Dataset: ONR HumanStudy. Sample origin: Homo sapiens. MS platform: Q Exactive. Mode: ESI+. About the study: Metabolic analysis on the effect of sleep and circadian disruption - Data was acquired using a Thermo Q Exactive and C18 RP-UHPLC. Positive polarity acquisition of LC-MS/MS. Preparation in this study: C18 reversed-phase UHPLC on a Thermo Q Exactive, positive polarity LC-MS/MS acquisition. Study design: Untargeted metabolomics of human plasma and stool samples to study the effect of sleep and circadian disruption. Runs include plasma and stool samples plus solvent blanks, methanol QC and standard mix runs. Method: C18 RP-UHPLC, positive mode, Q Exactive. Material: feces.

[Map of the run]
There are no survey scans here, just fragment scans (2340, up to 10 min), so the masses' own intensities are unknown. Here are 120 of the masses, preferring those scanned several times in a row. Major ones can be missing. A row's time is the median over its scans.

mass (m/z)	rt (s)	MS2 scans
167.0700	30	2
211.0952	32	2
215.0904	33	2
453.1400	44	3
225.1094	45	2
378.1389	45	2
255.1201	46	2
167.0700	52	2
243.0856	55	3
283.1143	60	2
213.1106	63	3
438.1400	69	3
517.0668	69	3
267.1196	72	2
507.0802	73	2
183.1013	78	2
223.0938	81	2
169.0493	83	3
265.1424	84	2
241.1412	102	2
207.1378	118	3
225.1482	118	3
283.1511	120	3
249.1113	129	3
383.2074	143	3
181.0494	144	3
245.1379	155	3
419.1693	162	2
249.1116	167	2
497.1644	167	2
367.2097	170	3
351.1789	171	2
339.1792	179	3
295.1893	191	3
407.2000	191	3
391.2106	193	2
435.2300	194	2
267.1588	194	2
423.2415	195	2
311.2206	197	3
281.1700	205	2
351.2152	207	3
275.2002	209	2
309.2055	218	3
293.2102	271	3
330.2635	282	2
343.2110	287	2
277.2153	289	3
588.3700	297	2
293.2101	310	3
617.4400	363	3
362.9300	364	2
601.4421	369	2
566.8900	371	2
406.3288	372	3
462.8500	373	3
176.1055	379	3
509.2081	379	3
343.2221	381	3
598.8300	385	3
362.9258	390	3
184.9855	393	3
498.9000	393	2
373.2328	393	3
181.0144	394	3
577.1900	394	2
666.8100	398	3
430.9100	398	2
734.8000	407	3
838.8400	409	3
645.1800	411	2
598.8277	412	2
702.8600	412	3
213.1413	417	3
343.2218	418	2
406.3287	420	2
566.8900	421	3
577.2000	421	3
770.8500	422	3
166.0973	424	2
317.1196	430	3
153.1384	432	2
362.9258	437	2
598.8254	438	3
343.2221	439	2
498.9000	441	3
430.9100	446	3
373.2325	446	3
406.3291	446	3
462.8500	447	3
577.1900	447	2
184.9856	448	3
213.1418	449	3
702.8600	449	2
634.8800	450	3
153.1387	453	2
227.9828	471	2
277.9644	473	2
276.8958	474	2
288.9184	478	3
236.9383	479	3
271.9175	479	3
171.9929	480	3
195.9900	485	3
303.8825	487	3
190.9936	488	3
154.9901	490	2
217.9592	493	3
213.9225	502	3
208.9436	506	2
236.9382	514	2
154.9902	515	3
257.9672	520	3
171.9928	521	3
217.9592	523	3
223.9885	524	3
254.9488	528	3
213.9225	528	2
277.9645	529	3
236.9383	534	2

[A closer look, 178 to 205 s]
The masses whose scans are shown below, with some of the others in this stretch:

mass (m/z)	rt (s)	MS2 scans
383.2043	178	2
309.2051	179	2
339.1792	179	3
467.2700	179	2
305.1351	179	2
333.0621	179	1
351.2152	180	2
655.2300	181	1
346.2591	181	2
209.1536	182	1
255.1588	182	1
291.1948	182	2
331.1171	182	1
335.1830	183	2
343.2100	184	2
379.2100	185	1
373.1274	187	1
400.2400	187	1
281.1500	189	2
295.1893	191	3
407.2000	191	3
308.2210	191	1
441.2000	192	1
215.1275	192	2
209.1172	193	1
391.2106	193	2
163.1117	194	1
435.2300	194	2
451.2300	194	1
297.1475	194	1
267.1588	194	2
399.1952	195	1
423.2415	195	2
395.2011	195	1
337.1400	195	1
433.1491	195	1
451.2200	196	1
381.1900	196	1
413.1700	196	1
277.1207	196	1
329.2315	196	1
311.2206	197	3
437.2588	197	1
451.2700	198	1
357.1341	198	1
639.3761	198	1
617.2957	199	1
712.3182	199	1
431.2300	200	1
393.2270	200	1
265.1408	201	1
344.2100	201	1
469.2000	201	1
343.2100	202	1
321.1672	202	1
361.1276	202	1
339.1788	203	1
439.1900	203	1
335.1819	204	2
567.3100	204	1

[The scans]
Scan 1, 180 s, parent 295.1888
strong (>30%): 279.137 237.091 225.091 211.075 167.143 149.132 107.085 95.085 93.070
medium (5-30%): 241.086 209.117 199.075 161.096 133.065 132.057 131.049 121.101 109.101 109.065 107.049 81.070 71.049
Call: C17H27O4+; most likely C17H26O4 as [M+H]+. No structure assigned. Estimated probability 0.76.
Peaks: 71.049 = C4H7O+; 81.070 = C6H9+; 93.070 = C7H9+; 95.085 = C7H11+; 107.049 = C7H7O+; 107.085 = C8H11+; 109.065 = C7H9O+; 109.101 = C8H13+; 131.049 = C9H7O+; 133.065 = C9H9O+; 149.132 = C11H17+; 161.096 = C11H13O+; 167.143 = C11H19O+; 209.117 = C12H17O3+ (C5H10O lost)

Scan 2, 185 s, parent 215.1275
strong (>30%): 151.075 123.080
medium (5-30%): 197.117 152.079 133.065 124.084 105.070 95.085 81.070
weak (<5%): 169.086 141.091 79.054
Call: C11H19O4+; most likely C11H18O4 as [M+H]+. No structure assigned. Estimated probability 0.92.
Ranked candidates for C11H18O4 [M+H]+: COC(=O)CCC=CCCCC(=O)OC (in silico), p=0.11; dimethyl 2-(4-methylpent-4-enyl)propanedioate, C=C(C)CCCC(C(=O)OC)C(=O)OC, p=0.09; dimethyl (Z)-3-methyloct-2-enedioate, COC(=O)C=C(C)CCCCC(=O)OC, p=0.04; none of these, p=0.76
Peaks: 79.054 = C6H7+; 81.070 = C6H9+; 95.085 = C7H11+; 105.070 = C8H9+; 133.065 = C9H9O+; 151.075 = C9H11O2+; 197.117 = C11H17O3+ (H2O lost)

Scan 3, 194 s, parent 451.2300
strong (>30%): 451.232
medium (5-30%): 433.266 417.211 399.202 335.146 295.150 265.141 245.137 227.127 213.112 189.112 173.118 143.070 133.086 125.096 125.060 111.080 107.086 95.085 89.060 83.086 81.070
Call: Comes out with scan 2, and the two masses fit one molecule, C11H18O4, as [M+H]+ there and [2M+Na]+ here. Going by this scan only: Best ion formula, uncertain: C24H35O8+. This ion alone may not settle the call. Estimated probability 0.50.
Peaks: 81.070 = C6H9+; 83.086 = C6H11+; 89.060 = C4H9O2+; 95.085 = C7H11+; 107.086 = C8H11+; 111.080 = C7H11O+; 125.060 = C7H9O2+; 133.086 = C6H13O3+; 143.070 = C7H11O3+; 173.118 = C9H17O3+; 189.112 = C9H17O4+; 213.112 = C11H17O4+; 227.127 = C12H19O4+; 245.137 = C12H21O5+; 335.146 = C18H23O6+; 399.202 = C20H31O8+ (C4H4 lost); 451.232 = precursor

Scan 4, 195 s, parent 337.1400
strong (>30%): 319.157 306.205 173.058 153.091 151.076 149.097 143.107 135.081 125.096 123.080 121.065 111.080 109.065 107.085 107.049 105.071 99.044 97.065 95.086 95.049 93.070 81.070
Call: C19H22NaO4+; most likely C19H22O4 as [M+Na]+. No structure assigned. Estimated probability 0.81.
Peaks: 81.070 = C6H9+; 93.070 = C7H9+; 95.049 = C6H7O+; 95.086 = C7H11+; 97.065 = C6H9O+; 99.044 = C5H7O2+; 105.071 = C8H9+; 107.049 = C7H7O+; 107.085 = C8H11+; 109.065 = C7H9O+; 111.080 = C7H11O+; 121.065 = C8H9O+; 143.107 = C8H15O2+; 151.076 = C9H11O2+; 153.091 = C9H13O2+; 173.058 = C9H10NaO2+

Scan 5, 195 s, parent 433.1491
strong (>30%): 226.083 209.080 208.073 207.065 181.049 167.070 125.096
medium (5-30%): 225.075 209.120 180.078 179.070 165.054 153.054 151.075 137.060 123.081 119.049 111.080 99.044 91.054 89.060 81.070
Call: C22H25O9+; most likely C22H24O9 as [M+H]+. No structure assigned. Estimated probability 0.80.
Ranked candidates for C22H24O9 [M+H]+: COc1cc(C(C)=O)ccc1OC(CO)C(=O)c1cc(OC)c(OC(C)=O)c(OC)c1, p=0.12; COc1cc(C(=O)C(CO)Oc2c(OC)cc(C=CC=O)cc2OC)cc(OC)c1O (in silico), p=0.11; none of these, p=0.77
Peaks: 81.070 = C6H9+; 89.060 = C4H9O2+; 91.054 = C7H7+; 99.044 = C5H7O2+; 111.080 = C7H11O+; 119.049 = C8H7O+; 137.060 = C8H9O2+; 151.075 = C9H11O2+; 153.054 = C8H9O3+; 165.054 = C9H9O3+; 167.070 = C9H11O3+; 179.070 = C10H11O3+; 181.049 = C9H9O4+; 207.065 = C11H11O4+; 209.080 = C11H13O4+; 225.075 = C11H13O5+

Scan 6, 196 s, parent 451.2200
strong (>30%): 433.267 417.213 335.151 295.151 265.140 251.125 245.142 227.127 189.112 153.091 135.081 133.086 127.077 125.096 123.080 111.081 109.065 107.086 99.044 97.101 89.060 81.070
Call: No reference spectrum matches. No formula scored well. By mass alone: 107.086 C8H11+, 97.101 C7H13+, 89.060 C4H9O2+, 81.070 C6H9+.

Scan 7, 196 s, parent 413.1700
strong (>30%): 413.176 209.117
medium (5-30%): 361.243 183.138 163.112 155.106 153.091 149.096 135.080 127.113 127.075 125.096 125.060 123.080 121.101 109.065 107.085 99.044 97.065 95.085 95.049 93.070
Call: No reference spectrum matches. Tentative formulas, best first: C20H30O7P+ 0.09; C22H25N2O6+ 0.08. By mass alone: 107.085 C8H11+, 95.085 C7H11+, 93.070 C7H9+.

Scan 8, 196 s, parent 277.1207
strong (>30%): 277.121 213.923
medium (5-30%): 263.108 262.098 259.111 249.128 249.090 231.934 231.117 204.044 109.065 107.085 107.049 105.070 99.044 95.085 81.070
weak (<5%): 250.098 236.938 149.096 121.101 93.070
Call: Ion formula C19H17O2+; adduct and structure open. A better scan would help confirm this. Estimated probability 0.97.
Peaks: 81.070 = C6H9+; 93.070 = C7H9+; 95.085 = C7H11+; 99.044 = C5H7O2+; 105.070 = C8H9+; 107.049 = C7H7O+; 107.085 = C8H11+; 109.065 = C7H9O+; 231.117 = C18H15+ (CH2O2 lost); 249.090 = C17H13O2+ (C2H4 lost); 249.128 = C18H17O+ (CO lost); 259.111 = C19H15O+ (H2O lost); 263.108 = C18H15O2+ (CH2 lost); 277.121 = precursor

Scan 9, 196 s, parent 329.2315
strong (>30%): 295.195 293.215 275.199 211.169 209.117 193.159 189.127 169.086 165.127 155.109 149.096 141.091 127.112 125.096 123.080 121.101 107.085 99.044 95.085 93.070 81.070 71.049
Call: C18H33O5+; most likely C18H32O5 as [M+H]+. No structure assigned. Estimated probability 0.84.
Peaks: 71.049 = C4H7O+; 81.070 = C6H9+; 93.070 = C7H9+; 95.085 = C7H11+; 99.044 = C5H7O2+; 107.085 = C8H11+; 127.112 = C8H15O+; 141.091 = C8H13O2+; 165.127 = C11H17O+; 169.086 = C9H13O3+; 193.159 = C13H21O+; 211.169 = C13H23O2+; 275.199 = C18H27O2+ (3 H2O lost)

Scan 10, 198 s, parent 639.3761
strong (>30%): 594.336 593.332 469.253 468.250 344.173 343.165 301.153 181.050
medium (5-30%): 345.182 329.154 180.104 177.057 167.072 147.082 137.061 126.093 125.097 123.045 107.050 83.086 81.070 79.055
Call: C35H51N4O7+; most likely C35H50N4O7 as [M+H]+. No structure assigned. A better scan would help confirm this. Estimated probability 0.86.
Peaks: 79.055 = C6H7+; 81.070 = C6H9+; 83.086 = C6H11+; 107.050 = C7H7O+; 123.045 = C7H7O2+; 126.093 = C7H12NO+; 137.061 = C8H9O2+; 147.082 = C10H11O+; 329.154 = C23H21O2+; 343.165 = C19H23N2O4+; 468.250 = C26H34N3O5+; 593.332 = C33H45N4O6+ (C2H6O lost)

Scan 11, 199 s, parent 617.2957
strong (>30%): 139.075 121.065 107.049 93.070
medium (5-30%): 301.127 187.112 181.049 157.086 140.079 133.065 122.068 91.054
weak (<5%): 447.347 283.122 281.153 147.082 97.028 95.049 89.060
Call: Best ion formula, uncertain: C33H45O11+. Estimated probability 0.79.
Peaks: 91.054 = C7H7+; 93.070 = C7H9+; 95.049 = C6H7O+; 97.028 = C5H5O2+; 107.049 = C7H7O+; 121.065 = C8H9O+; 133.065 = C9H9O+; 139.075 = C8H11O2+; 157.086 = C8H13O3+; 181.049 = C9H9O4+; 187.112 = C13H15O+; 301.127 = C14H21O7+

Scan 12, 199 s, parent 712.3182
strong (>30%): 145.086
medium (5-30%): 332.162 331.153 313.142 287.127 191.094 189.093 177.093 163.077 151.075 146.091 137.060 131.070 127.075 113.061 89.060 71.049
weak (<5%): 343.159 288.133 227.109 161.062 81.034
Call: Best ion formula, uncertain: C34H50NO15+. Estimated probability 0.77.
Peaks: 71.049 = C4H7O+; 81.034 = C5H5O+; 89.060 = C4H9O2+; 113.061 = C6H9O2+; 127.075 = C7H11O2+; 131.070 = C6H11O3+; 137.060 = C8H9O2+; 145.086 = C7H13O3+; 151.075 = C9H11O2+; 287.127 = C17H19O4+; 313.142 = C19H21O4+; 331.153 = C19H23O5+; 332.162 = C22H22NO2+; 343.159 = C13H27O10+

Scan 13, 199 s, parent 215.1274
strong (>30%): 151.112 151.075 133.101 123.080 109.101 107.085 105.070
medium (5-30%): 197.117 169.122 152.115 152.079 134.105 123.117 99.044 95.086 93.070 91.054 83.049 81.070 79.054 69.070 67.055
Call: C11H19O4+; most likely C11H18O4 as [M+H]+. No structure assigned. Estimated probability 0.88.
Peaks: 67.055 = C5H7+; 69.070 = C5H9+; 79.054 = C6H7+; 81.070 = C6H9+; 83.049 = C5H7O+; 91.054 = C7H7+; 93.070 = C7H9+; 95.086 = C7H11+; 99.044 = C5H7O2+; 105.070 = C8H9+; 107.085 = C8H11+; 109.101 = C8H13+; 123.117 = C9H15+ (C2H4O4 lost); 133.101 = C10H13+; 151.075 = C9H11O2+; 151.112 = C10H15O+ (CH2O2 + H2O lost); 169.122 = C10H17O2+ (CH2O2 lost); 197.117 = C11H17O3+ (H2O lost)

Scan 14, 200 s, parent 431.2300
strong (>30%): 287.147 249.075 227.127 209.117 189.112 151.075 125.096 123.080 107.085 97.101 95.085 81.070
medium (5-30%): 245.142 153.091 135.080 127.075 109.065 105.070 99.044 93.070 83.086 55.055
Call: C21H35O9+; most likely C21H34O9 as [M+H]+. No structure assigned. A better scan would help confirm this. Estimated probability 0.81.
Peaks: 55.055 = C4H7+; 81.070 = C6H9+; 83.086 = C6H11+; 93.070 = C7H9+; 95.085 = C7H11+; 97.101 = C7H13+; 99.044 = C5H7O2+; 105.070 = C8H9+; 107.085 = C8H11+; 109.065 = C7H9O+; 127.075 = C7H11O2+; 151.075 = C9H11O2+; 153.091 = C9H13O2+; 189.112 = C9H17O4+; 209.117 = C12H17O3+; 227.127 = C12H19O4+; 287.147 = C14H23O6+

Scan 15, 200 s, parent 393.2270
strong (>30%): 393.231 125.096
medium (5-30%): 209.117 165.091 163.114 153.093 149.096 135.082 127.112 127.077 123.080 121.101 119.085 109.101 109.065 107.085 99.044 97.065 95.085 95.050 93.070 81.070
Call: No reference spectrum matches. Tentative formulas, best first: C22H33O6+ 0.37. By mass alone: 119.085 C9H11+, 109.101 C8H13+, 107.085 C8H11+, 95.085 C7H11+, 95.050 C6H7O+, 93.070 C7H9+, 81.070 C6H9+.

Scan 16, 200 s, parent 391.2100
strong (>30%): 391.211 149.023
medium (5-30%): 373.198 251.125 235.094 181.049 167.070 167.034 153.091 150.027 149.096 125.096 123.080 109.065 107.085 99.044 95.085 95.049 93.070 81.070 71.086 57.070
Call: C20H32NaO6+; most likely C20H32O6 as [M+Na]+. No structure assigned. Estimated probability 0.73.
Peaks: 57.070 = C4H9+; 71.086 = C5H11+; 81.070 = C6H9+; 93.070 = C7H9+; 95.049 = C6H7O+; 95.085 = C7H11+; 99.044 = C5H7O2+; 107.085 = C8H11+; 109.065 = C7H9O+; 149.023 = C8H5O3+; 153.091 = C9H13O2+; 167.034 = C8H7O4+; 167.070 = C9H11O3+; 181.049 = C9H9O4+; 235.094 = C11H16NaO4+; 251.125 = C12H20NaO4+; 373.198 = C20H30NaO5+ (H2O lost); 391.211 = precursor

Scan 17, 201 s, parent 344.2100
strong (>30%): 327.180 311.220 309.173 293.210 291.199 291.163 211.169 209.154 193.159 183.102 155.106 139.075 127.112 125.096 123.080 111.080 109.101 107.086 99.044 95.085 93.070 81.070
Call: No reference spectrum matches. No formula scored well. Mass differences fit H2O + NH3 to 309.173. By mass alone: 109.101 C8H13+, 107.086 C8H11+, 95.085 C7H11+, 93.070 C7H9+, 81.070 C6H9+.

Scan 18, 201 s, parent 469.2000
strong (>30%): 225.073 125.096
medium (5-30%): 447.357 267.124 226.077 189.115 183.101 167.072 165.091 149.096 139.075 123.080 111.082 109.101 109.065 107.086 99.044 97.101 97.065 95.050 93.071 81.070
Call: C21H34NaO10+; most likely C21H34O10 as [M+Na]+. No structure assigned. Estimated probability 0.88.
Peaks: 81.070 = C6H9+; 93.071 = C7H9+; 95.050 = C6H7O+; 97.065 = C6H9O+; 97.101 = C7H13+; 99.044 = C5H7O2+; 107.086 = C8H11+; 109.065 = C7H9O+; 109.101 = C8H13+; 111.082 = C7H11O+; 139.075 = C8H11O2+; 165.091 = C10H13O2+; 183.101 = C10H15O3+; 225.073 = C9H14NaO5+; 267.124 = C14H19O5+

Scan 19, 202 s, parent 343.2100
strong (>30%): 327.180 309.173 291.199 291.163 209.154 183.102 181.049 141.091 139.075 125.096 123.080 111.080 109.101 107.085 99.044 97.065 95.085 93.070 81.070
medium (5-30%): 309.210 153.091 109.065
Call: Best ion formula, uncertain: C18H31O6+. A better scan would help confirm this. Estimated probability 0.81.
Peaks: 81.070 = C6H9+; 93.070 = C7H9+; 95.085 = C7H11+; 97.065 = C6H9O+; 99.044 = C5H7O2+; 107.085 = C8H11+; 109.065 = C7H9O+; 109.101 = C8H13+; 111.080 = C7H11O+; 139.075 = C8H11O2+; 141.091 = C8H13O2+; 153.091 = C9H13O2+; 181.049 = C9H9O4+; 183.102 = C10H15O3+; 209.154 = C13H21O2+; 327.180 = C17H27O6+ (CH4 lost)

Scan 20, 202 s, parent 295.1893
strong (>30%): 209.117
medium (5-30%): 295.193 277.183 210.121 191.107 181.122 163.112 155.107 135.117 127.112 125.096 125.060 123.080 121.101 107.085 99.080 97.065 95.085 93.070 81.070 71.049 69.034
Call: C17H27O4+; most likely C17H26O4 as [M+H]+. No structure assigned. Estimated probability 0.88.
Peaks: 69.034 = C4H5O+; 71.049 = C4H7O+; 81.070 = C6H9+; 93.070 = C7H9+; 95.085 = C7H11+; 97.065 = C6H9O+; 99.080 = C6H11O+; 107.085 = C8H11+; 125.060 = C7H9O2+; 127.112 = C8H15O+; 135.117 = C10H15+; 155.107 = C9H15O2+; 163.112 = C11H15O+; 181.122 = C11H17O2+; 191.107 = C12H15O2+; 209.117 = C12H17O3+ (C5H10O lost); 295.193 = precursor

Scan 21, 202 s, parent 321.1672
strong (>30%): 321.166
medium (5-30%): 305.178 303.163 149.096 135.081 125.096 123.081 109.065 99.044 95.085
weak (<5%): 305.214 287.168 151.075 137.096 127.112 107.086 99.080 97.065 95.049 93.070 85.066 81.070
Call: C16H26NaO5+; most likely C16H26O5 as [M+Na]+. No structure assigned. A better scan would help confirm this. Estimated probability 0.72.
Peaks: 81.070 = C6H9+; 85.066 = C5H9O+; 93.070 = C7H9+; 95.049 = C6H7O+; 95.085 = C7H11+; 97.065 = C6H9O+; 99.044 = C5H7O2+; 99.080 = C6H11O+; 107.086 = C8H11+; 109.065 = C7H9O+; 127.112 = C8H15O+; 137.096 = C9H13O+; 151.075 = C9H11O2+; 321.166 = precursor

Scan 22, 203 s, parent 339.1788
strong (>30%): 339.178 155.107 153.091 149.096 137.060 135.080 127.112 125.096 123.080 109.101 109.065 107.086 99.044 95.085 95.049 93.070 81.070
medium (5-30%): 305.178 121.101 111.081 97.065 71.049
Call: Best ion formula, uncertain: C16H28NaO6+. This ion alone may not settle the call. Estimated probability 0.61.
Peaks: 71.049 = C4H7O+; 81.070 = C6H9+; 93.070 = C7H9+; 95.049 = C6H7O+; 95.085 = C7H11+; 97.065 = C6H9O+; 99.044 = C5H7O2+; 107.086 = C8H11+; 109.065 = C7H9O+; 109.101 = C8H13+; 111.081 = C7H11O+; 127.112 = C8H15O+; 137.060 = C8H9O2+; 153.091 = C9H13O2+; 155.107 = C9H15O2+; 339.178 = precursor

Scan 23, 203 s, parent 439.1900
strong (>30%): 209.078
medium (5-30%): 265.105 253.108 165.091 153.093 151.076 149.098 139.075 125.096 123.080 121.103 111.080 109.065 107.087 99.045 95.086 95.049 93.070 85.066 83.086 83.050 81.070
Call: Best ion formula, uncertain: C20H32NaO9+. This ion alone may not settle the call. Estimated probability 0.59.
Peaks: 81.070 = C6H9+; 83.050 = C5H7O+; 83.086 = C6H11+; 85.066 = C5H9O+; 93.070 = C7H9+; 95.049 = C6H7O+; 95.086 = C7H11+; 99.045 = C5H7O2+; 107.087 = C8H11+; 109.065 = C7H9O+; 111.080 = C7H11O+; 139.075 = C8H11O2+; 151.076 = C9H11O2+; 165.091 = C10H13O2+; 209.078 = C9H14NaO4+; 253.108 = C13H17O5+

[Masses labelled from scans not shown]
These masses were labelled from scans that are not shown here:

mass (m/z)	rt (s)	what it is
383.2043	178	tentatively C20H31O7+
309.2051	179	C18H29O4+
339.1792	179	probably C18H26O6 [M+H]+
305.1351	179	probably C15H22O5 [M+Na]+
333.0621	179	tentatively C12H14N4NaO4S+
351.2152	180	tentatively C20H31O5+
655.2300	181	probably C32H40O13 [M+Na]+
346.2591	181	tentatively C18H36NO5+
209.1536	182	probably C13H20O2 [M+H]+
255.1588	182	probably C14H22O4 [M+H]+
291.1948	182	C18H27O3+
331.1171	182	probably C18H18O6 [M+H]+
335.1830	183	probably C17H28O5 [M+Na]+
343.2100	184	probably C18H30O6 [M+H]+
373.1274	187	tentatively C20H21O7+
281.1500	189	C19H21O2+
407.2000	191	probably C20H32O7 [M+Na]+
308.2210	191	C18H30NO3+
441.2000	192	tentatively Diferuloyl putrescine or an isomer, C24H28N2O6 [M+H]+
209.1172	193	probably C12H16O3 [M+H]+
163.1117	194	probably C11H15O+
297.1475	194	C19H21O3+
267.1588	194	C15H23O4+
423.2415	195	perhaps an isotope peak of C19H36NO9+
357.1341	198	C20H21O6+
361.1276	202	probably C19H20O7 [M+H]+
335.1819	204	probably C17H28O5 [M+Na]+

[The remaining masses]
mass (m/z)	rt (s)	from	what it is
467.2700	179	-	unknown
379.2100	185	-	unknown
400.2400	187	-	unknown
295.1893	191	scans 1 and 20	probably C17H26O4 [M+H]+
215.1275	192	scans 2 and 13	probably C11H18O4 [M+H]+
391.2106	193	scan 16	probably C20H32O6 [M+Na]+
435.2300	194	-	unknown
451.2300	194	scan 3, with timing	tentatively C24H35O8+, though it may just be [2M+Na]+ of the molecule that gives 215.1275 (C11H18O4)
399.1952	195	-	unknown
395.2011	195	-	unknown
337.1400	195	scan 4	probably C19H22O4 [M+Na]+
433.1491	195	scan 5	probably C22H24O9 [M+H]+
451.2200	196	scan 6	unknown
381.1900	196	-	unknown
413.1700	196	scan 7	unknown
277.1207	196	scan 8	probably C19H17O2+
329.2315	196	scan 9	probably C18H32O5 [M+H]+
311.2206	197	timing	probably [M+H-H2O]+ of the molecule that gives 329.2315 (C18H32O5)
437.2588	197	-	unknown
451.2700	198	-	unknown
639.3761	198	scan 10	probably C35H50N4O7 [M+H]+
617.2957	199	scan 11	tentatively C33H45O11+
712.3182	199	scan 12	tentatively C34H50NO15+
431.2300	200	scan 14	probably C21H34O9 [M+H]+
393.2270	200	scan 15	unknown
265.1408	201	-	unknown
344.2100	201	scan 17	unknown
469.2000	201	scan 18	probably C21H34O10 [M+Na]+
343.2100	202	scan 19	tentatively C18H31O6+
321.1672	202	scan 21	probably C16H26O5 [M+Na]+
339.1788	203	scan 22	tentatively C16H28NaO6+
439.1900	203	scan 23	tentatively C20H32NaO9+
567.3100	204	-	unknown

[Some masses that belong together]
- At 196 s, 2 masses probably come from one molecule, C18H32O5: 329.2315 [M+H]+ and 311.2206 [M+H-H2O]+.